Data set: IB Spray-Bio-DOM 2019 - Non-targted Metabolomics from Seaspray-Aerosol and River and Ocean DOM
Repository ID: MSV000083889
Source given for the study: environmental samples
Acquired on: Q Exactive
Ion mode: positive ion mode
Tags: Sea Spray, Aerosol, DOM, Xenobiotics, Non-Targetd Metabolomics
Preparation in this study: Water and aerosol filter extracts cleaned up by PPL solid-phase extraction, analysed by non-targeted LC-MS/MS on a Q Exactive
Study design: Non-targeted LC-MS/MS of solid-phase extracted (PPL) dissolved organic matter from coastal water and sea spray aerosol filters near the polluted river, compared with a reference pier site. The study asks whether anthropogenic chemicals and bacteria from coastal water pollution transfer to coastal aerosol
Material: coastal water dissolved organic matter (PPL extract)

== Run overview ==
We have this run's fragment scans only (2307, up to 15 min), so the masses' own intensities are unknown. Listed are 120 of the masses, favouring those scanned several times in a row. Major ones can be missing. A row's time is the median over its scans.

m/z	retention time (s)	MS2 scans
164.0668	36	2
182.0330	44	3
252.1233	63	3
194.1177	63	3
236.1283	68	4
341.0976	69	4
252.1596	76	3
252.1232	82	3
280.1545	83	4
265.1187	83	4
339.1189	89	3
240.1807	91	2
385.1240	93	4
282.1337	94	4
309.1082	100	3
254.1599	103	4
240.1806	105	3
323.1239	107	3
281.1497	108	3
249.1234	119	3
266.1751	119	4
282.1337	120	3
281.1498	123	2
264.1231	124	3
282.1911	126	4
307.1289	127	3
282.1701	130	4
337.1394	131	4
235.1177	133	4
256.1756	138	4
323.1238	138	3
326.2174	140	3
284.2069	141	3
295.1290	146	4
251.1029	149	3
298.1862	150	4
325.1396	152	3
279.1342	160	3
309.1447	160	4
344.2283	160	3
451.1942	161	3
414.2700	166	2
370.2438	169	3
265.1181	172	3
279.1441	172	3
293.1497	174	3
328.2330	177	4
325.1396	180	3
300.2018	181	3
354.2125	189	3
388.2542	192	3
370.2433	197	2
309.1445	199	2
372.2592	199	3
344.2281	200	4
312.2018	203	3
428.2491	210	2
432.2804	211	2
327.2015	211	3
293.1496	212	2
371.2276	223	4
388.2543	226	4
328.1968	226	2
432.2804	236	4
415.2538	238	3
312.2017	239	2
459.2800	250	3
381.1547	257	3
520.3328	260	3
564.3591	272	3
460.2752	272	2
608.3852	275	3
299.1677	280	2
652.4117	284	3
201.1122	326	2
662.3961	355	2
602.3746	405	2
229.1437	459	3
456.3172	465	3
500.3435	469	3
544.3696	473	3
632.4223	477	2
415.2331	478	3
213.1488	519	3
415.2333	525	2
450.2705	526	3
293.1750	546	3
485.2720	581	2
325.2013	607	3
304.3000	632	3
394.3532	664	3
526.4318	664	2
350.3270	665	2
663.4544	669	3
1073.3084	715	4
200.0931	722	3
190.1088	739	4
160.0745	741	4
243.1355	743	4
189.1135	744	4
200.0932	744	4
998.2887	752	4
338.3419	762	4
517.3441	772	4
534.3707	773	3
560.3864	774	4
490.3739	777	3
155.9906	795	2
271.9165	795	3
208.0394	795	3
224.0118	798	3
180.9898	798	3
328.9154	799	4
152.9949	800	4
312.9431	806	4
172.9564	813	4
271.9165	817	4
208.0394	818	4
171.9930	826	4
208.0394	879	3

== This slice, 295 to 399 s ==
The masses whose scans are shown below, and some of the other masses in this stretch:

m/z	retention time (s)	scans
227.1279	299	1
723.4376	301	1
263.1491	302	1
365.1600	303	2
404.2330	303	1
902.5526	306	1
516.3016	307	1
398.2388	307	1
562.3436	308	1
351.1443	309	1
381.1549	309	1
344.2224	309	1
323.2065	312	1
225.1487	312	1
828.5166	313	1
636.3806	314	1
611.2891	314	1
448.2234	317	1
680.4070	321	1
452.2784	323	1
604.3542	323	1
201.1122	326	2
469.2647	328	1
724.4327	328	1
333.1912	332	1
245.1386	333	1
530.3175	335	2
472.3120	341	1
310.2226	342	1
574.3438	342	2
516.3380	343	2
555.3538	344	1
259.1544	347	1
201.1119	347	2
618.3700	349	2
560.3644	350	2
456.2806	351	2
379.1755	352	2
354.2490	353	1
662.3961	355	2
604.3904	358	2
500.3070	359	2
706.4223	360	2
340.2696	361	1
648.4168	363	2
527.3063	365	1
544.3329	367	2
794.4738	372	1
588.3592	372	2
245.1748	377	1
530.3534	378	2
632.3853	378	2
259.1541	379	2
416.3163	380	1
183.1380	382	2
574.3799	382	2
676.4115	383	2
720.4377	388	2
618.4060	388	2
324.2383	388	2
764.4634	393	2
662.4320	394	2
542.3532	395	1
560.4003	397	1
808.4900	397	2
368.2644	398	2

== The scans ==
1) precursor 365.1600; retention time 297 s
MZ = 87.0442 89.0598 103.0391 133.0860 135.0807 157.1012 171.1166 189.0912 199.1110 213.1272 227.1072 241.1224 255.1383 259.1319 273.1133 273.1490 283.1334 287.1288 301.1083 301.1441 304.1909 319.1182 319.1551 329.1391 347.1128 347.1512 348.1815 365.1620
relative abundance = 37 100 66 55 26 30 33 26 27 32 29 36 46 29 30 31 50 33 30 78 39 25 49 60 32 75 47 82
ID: Assigned product ions: 329.1391 C19H21O5+, 319.1551 C18H23O5+, 301.1441 C18H21O4+, 283.1334 C18H19O3+, 103.0391 C4H7O3+, 89.0598 C4H9O2+. Likely formula C19H24O7 ([M+H]+, ion C19H25O7+). (p = 0.93)

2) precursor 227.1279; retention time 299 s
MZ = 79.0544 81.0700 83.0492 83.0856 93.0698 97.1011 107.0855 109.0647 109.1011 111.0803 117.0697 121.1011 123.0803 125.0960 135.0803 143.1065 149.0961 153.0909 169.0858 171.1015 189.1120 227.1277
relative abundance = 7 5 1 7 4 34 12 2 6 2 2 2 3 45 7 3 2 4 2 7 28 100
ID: Fragment formulas: 189.1120 C9H17O4+, 125.0960 C8H13O+, 107.0855 C8H11+, 97.1011 C7H13+. The ion is C12H19O4+. (p = 1.00)

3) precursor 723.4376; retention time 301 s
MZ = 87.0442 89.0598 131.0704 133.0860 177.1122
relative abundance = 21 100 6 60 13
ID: Fragment formulas: 89.0598 C4H9O2+, 87.0442 C4H7O2+. C32H66O17, seen as [M+H]+; assigned to HO-PEG16-OH, OCCOCCOCCOCCOCCOCCOCCOCCOCCOCCOCCOCCOCCOCCOCCOCCO. (p = 0.95). Likely class: Organooxygen compounds.
Ranked candidates for C32H66O17 [M+H]+:
- HO-PEG16-OH, OCCOCCOCCOCCOCCOCCOCCOCCOCCOCCOCCOCCOCCOCCOCCOCCO: 95%
- not listed: 5%

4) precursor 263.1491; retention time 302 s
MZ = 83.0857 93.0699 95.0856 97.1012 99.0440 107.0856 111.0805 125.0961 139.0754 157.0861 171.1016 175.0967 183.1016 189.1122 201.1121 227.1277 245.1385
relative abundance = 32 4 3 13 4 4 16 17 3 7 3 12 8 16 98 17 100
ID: Mass differences fit H2O to 245.1385, 2 H2O to 227.1277, C6H12O6 to 83.0857. Fragments: 245.1385 C12H21O5+, 227.1277 C12H19O4+, 201.1121 C10H17O4+, 83.0857 C6H11+. Tentatively bis(2-hydroxyethyl) octanedioate, O=C(CCCCCCC(=O)OCCO)OCCO or a related isomer (C12H22O6, [M+H]+). (p = 0.51).
Ranked candidates for C12H22O6 [M+H]+:
- bis(2-hydroxyethyl) octanedioate, O=C(CCCCCCC(=O)OCCO)OCCO: 27%
- not listed: 73%

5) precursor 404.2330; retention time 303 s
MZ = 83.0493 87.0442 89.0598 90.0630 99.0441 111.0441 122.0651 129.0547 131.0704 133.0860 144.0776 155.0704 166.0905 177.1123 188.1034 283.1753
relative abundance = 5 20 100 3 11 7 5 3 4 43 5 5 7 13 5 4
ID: By mass alone: 111.0441 C6H7O2+, 99.0441 C5H7O2+, 89.0598 C4H9O2+, 87.0442 C4H7O2+. Possible markers: 89.0598 (polyethylene glycol unit).

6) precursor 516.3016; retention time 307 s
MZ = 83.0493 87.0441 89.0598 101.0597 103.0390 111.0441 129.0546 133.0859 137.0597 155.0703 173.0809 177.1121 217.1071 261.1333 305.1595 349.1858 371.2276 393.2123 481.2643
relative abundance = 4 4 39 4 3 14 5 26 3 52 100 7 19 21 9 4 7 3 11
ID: Assigned product ions: 261.1333 C12H21O6+, 217.1071 C10H17O5+, 173.0809 C8H13O4+, 155.0703 C8H11O3+, 111.0441 C6H7O2+, 89.0598 C4H9O2+. Likely formula C22H42O12 ([M+NH4]+, ion C22H46NO12+). (p = 0.97)

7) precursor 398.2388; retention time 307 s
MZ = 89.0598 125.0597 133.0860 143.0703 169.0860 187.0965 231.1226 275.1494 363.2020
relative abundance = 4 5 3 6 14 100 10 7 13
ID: Assigned product ions: 363.2020 C17H31O8+, 187.0965 C9H15O4+, 169.0860 C9H13O3+, 143.0703 C7H11O3+, 125.0597 C7H9O2+, 89.0598 C4H9O2+. Likely formula C17H32O9 ([M+NH4]+, ion C17H36NO9+). (p = 0.97).
Ranked candidates for C17H32O9 [M+NH4]+:
- O=C(O)CCCCCC(=O)OCCOCCOCCOCCOCCO (in silico): 16%
- not listed: 84%

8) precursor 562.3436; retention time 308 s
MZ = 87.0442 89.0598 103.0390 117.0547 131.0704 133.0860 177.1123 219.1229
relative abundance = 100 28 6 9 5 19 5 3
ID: Peaks explained: 89.0598 C4H9O2+, 87.0442 C4H7O2+. Likely formula C24H48O13 ([M+NH4]+, ion C24H52NO13+). (p = 0.99). Likely class: Organooxygen compounds.
Ranked candidates for C24H48O13 [M+NH4]+:
- CC(=O)OCCOCCOCCOCCOCCOCCOCCOCCOCCOCCOCCO (in silico): 22%
- not listed: 78%

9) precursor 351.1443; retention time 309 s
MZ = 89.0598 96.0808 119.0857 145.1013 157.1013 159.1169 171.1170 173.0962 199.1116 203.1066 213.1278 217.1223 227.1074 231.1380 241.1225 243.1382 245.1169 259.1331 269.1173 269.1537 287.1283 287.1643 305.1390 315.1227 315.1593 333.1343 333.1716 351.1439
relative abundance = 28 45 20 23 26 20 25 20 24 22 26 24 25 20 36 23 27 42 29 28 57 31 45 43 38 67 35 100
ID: Likely formula C18H22O7 ([M+H]+, ion C18H23O7+). (p = 0.92).
Ranked candidates for C18H22O7 [M+H]+:
- CCc1oc(=O)cc2c1CC1OC(=O)C3(C)C(O)C(O)C(O)C2(C)C13: 15%
- CC(C)c1oc(=O)cc2c1C(O)C1OC(=O)C3CC(O)C(O)C2(C)C31: 11%
- CC1C(=O)OC2CC34C5CC(C(C)(C)C)C3C(=O)OC4(C(=O)O5)C21O: 6%
- CC(C)C1OC(=O)C2=C1C(O)C1OC(=O)C3(C)C(O)C4OC4C2(C)C13: 5%
- not listed: 63%

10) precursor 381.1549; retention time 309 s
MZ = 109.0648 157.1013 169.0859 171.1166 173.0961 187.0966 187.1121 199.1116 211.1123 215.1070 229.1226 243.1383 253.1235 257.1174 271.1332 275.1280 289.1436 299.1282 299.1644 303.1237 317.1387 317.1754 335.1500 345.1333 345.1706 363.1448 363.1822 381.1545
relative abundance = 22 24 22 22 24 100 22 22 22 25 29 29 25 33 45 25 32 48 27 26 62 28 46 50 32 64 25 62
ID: Likely formula C19H24O8 ([M+H]+, ion C19H25O8+). (p = 0.95)

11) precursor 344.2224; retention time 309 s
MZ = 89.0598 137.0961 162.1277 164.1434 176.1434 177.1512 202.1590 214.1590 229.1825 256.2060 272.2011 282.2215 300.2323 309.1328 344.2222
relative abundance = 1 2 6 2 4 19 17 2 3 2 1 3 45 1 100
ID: Assigned product ions: 300.2323 C20H30NO+, 202.1590 C14H20N+, 162.1277 C11H16N+. Likely formula C21H29NO3 ([M+H]+, ion C21H30NO3+). (p = 0.71) Likely class: Pyridines and derivatives.

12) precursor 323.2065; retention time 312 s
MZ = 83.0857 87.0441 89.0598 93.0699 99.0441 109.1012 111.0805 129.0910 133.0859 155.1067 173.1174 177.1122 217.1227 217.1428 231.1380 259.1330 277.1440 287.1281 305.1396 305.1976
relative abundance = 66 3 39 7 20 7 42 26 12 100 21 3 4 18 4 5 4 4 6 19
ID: Assigned ions: 155.1067 C9H15O2+, 83.0857 C6H11+. Likely formula C15H30O7 ([M+H]+, ion C15H31O7+). (p = 0.99)

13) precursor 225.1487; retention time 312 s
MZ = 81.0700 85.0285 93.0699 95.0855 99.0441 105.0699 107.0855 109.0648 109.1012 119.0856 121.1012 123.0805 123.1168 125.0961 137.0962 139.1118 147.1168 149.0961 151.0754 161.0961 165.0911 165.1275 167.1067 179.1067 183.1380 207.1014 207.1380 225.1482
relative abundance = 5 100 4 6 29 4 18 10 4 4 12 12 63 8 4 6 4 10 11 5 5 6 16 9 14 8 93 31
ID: Fragment formulas: 207.1380 C13H19O2+, 167.1067 C10H15O2+, 123.1168 C9H15+, 107.0855 C8H11+, 99.0441 C5H7O2+, 85.0285 C4H5O2+. The ion is C13H21O3+. (p = 1.00)

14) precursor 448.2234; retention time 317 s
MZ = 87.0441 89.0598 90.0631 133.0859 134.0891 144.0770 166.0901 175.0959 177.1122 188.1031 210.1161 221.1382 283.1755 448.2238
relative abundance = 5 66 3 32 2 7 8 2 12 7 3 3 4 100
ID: By mass alone: 144.0770 C5H10N3O2+, 89.0598 C4H9O2+, 87.0441 C4H7O2+. Possible markers: 89.0598 (polyethylene glycol unit).

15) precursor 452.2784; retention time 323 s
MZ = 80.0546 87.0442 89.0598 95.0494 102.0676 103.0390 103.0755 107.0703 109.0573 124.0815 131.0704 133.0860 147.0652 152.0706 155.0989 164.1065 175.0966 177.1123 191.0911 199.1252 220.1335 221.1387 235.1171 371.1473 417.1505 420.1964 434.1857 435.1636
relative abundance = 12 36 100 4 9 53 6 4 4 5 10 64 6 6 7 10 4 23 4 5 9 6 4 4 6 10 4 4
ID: By mass alone: 152.0706 C8H10NO2+, 131.0704 C6H11O3+, 103.0390 C4H7O3+, 89.0598 C4H9O2+, 87.0442 C4H7O2+. Possible markers: 89.0598 (polyethylene glycol unit). Ranked ion formulas (unconfirmed): C21H43NO7P+, score 0.19.

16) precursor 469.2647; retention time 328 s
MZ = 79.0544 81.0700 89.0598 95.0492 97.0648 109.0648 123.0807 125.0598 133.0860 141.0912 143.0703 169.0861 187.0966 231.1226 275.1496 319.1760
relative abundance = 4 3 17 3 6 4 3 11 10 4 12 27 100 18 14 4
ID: Assigned product ions: 275.1496 C13H23O6+, 231.1226 C11H19O5+, 187.0966 C9H15O4+, 169.0861 C9H13O3+, 143.0703 C7H11O3+, 89.0598 C4H9O2+. Likely formula C21H40O11 ([M+H]+, ion C21H41O11+). (p = 0.90)

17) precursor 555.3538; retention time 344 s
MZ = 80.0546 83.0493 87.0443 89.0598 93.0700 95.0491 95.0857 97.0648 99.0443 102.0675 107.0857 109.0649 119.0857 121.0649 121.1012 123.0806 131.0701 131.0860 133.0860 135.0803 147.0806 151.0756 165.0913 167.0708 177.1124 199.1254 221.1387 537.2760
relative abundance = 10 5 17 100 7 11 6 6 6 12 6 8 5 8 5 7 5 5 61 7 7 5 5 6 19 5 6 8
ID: By mass alone: 121.0649 C8H9O+, 109.0649 C7H9O+, 95.0491 C6H7O+, 89.0598 C4H9O2+, 87.0443 C4H7O2+. Possible markers: 89.0598 (polyethylene glycol unit). Ranked ion formulas (unconfirmed): C30H51O9+, score 0.47.

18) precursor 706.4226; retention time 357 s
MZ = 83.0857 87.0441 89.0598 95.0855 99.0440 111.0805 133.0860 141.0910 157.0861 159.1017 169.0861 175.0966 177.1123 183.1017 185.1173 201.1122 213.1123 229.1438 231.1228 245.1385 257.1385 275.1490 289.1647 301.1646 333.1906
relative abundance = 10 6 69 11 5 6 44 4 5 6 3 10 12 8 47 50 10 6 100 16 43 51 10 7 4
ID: Fragment formulas: 275.1490 C13H23O6+, 257.1385 C13H21O5+, 231.1228 C11H19O5+, 201.1122 C10H17O4+, 185.1173 C10H17O3+, 89.0598 C4H9O2+. Likely formula C31H60O16 ([M+NH4]+, ion C31H64NO16+). (p = 0.85)

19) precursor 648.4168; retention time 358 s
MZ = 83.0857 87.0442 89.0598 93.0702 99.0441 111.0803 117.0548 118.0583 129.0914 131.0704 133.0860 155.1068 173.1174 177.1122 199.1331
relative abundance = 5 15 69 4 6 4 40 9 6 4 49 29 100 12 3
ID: Peaks explained: 173.1174 C9H17O3+, 155.1068 C9H15O2+, 117.0548 C5H9O3+, 89.0598 C4H9O2+. Ion formula probably C29H62NO14+. (p = 0.68)

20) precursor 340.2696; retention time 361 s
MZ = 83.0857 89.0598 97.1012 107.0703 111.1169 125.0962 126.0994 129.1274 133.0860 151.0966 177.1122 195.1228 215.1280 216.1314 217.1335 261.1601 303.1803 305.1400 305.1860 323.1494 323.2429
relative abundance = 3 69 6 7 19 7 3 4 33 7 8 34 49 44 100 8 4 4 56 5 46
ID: Mass differences fit NH3 to 323.2429. Ion formula probably C16H38NO6+. A better scan would help confirm this. Some main peaks are unassigned, so the spectrum may be mixed.

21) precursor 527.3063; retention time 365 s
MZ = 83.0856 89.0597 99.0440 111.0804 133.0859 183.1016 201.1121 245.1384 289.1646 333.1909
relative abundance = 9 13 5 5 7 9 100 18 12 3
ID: Fragments: 245.1384 C12H21O5+, 201.1121 C10H17O4+, 89.0597 C4H9O2+. Likely O=C(CCCCCCC(=O)OCCOCCOCCOCCO)OCCOCCOCCOCCO (C24H46O12, [M+H]+). (p = 0.74).
Ranked candidates for C24H46O12 [M+H]+:
- O=C(CCCCCCC(=O)OCCOCCOCCOCCO)OCCOCCOCCOCCO: 74%
- not listed: 26%

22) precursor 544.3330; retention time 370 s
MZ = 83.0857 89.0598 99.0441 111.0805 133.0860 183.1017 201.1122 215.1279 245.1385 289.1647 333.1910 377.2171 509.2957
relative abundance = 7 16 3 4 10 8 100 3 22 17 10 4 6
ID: Comes out with scan 21, and the two masses fit one molecule, C24H46O12, as [M+H]+ there and [M+NH4]+ here. [M+NH4]+ of C24H46O12; best candidate, uncertain: O=C(CCCCCCC(=O)OCCOCCOCCOCCO)OCCOCCOCCOCCO. (p = 0.62). Likely class: Fatty Acyls.
Ranked candidates for C24H46O12 [M+NH4]+:
- O=C(CCCCCCC(=O)OCCOCCOCCOCCO)OCCOCCOCCOCCO: 62%
- not listed: 38%

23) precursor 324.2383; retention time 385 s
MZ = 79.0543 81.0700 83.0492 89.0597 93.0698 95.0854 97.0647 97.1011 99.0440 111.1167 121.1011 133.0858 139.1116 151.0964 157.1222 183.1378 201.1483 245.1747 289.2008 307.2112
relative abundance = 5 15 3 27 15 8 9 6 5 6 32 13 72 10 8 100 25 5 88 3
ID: Mass differences fit H2O + NH3 to 289.2008. Fragments: 289.2008 C15H29O5+, 139.1116 C9H15O+, 121.1011 C9H13+. Likely formula C15H30O6 ([M+NH4]+, ion C15H34NO6+). (p = 1.00). Likely class: Fatty Acyls.
Ranked candidates for C15H30O6 [M+NH4]+:
- O=C(CCCCCCCCO)OCCOCCOCCO (in silico): 7%
- O=C(O)CCCCCCCCOCCOCCOCCO (in silico): 3%
- not listed: 90%

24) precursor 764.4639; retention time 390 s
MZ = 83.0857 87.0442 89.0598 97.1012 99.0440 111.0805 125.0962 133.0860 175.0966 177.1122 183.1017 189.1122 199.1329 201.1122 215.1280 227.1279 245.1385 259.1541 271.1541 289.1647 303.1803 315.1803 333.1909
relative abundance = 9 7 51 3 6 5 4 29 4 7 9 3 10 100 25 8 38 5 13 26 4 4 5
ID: Likely formula C34H66O17 ([M+NH4]+, ion C34H70NO17+). (p = 0.81).
Ranked candidates for C34H66O17 [M+NH4]+:
- O=C(O)CCCCCCC(=O)OCCOCCOCCOCCOCCOCCOCCOCCOCCOCCOCCOCCOCCO (in silico): 15%
- not listed: 85%

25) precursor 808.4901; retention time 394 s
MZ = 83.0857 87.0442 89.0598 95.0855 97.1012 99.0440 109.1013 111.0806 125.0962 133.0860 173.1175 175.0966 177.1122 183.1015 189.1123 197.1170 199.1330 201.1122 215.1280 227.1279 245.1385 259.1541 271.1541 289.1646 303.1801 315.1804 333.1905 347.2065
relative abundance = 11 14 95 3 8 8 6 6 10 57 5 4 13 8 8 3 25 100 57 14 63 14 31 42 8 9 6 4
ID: Ion formula probably C36H74NO18+. (p = 0.75)

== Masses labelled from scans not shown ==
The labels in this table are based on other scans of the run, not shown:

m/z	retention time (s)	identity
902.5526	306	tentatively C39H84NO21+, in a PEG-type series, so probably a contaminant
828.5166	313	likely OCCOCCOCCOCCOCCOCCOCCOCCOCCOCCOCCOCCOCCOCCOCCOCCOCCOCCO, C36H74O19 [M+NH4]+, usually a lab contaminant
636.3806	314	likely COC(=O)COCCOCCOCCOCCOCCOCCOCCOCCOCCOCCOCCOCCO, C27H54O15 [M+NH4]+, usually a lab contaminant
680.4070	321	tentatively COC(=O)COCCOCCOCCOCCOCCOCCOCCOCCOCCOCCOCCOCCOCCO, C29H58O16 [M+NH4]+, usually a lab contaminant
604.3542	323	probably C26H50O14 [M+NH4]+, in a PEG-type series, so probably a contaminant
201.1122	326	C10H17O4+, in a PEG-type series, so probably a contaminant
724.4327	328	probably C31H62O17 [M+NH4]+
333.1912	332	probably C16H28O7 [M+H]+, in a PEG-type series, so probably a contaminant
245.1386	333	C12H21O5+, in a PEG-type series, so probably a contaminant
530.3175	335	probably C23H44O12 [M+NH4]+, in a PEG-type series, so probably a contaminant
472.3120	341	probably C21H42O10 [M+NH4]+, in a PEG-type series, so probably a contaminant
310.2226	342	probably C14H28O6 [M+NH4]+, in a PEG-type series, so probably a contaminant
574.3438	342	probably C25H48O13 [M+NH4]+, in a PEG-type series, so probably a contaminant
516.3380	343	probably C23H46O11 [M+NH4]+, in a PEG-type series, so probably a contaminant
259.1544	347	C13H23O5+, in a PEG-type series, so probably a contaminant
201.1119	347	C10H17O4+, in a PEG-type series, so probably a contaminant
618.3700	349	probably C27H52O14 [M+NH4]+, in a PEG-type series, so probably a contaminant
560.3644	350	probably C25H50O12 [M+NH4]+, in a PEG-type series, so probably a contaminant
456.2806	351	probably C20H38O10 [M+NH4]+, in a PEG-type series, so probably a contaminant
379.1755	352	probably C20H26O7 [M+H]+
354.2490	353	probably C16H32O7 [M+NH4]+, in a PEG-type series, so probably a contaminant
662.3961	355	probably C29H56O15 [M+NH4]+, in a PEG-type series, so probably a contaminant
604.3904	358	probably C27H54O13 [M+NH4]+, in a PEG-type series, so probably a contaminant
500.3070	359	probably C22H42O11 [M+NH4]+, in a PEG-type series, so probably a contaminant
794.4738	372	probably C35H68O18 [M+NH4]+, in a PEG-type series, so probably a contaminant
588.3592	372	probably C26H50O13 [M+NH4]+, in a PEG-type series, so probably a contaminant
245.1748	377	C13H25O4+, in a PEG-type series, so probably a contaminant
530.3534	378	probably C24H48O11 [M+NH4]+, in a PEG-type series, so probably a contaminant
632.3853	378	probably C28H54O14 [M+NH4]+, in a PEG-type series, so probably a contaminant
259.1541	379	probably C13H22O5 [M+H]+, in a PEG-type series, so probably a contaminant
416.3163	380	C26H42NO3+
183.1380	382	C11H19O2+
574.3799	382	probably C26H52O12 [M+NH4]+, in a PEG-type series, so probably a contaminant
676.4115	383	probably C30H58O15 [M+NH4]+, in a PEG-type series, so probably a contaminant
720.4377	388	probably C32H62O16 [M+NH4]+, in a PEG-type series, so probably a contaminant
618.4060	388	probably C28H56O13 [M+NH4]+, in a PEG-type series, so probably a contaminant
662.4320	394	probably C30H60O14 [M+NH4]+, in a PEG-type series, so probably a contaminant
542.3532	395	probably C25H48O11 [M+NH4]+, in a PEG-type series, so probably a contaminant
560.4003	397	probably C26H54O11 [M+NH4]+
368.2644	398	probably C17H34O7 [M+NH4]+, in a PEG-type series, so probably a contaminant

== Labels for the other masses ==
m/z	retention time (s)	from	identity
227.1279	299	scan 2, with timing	probably [M+H-2H2O]+ of the molecule that gives 263.1491 (tentatively bis(2-hydroxyethyl) octanedioate or an isomer), usually a lab contaminant
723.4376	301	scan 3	HO-PEG16-OH, C32H66O17 [M+H]+, usually a lab contaminant
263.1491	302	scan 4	tentatively bis(2-hydroxyethyl) octanedioate or an isomer, C12H22O6 [M+H]+, usually a lab contaminant
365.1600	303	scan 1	probably C19H24O7 [M+H]+
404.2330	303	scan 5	unknown
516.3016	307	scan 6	probably C22H42O12 [M+NH4]+, in a PEG-type series, so probably a contaminant
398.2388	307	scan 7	probably C17H32O9 [M+NH4]+, in a PEG-type series, so probably a contaminant
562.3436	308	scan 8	probably C24H48O13 [M+NH4]+, in a PEG-type series, so probably a contaminant
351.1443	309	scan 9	probably C18H22O7 [M+H]+
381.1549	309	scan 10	probably C19H24O8 [M+H]+
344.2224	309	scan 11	probably C21H29NO3 [M+H]+
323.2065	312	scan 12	probably C15H30O7 [M+H]+
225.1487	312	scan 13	C13H21O3+
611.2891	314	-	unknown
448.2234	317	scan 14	unknown
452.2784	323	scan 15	unknown
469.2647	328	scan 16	probably C21H40O11 [M+H]+
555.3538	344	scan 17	unknown
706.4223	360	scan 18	probably C31H60O16 [M+NH4]+, in a PEG-type series, so probably a contaminant
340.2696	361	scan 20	tentatively C16H38NO6+ (the spectrum may be mixed)
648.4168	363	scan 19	tentatively C29H62NO14+, in a PEG-type series, so probably a contaminant
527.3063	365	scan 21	likely O=C(CCCCCCC(=O)OCCOCCOCCOCCO)OCCOCCOCCOCCO, C24H46O12 [M+H]+, usually a lab contaminant
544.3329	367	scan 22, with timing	probably [M+NH4]+ of the molecule that gives 527.3063 (likely O=C(CCCCCCC(=O)OCCOCCOCCOCCO)OCCOCCOCCOCCO), usually a lab contaminant
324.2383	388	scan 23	probably C15H30O6 [M+NH4]+, in a PEG-type series, so probably a contaminant
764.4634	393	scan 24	probably C34H66O17 [M+NH4]+, in a PEG-type series, so probably a contaminant
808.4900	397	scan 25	tentatively C36H74NO18+, in a PEG-type series, so probably a contaminant

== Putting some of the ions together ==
- At 302 s, 2 masses probably come from one molecule, tentatively bis(2-hydroxyethyl) octanedioate or an isomer (C12H22O6), usually a lab contaminant: 263.1491 [M+H]+ and 227.1279 [M+H-2H2O]+.
- At 365 s, 2 masses probably come from one molecule, likely O=C(CCCCCCC(=O)OCCOCCOCCOCCO)OCCOCCOCCOCCO (C24H46O12), usually a lab contaminant: 527.3063 [M+H]+ and 544.3329 [M+NH4]+.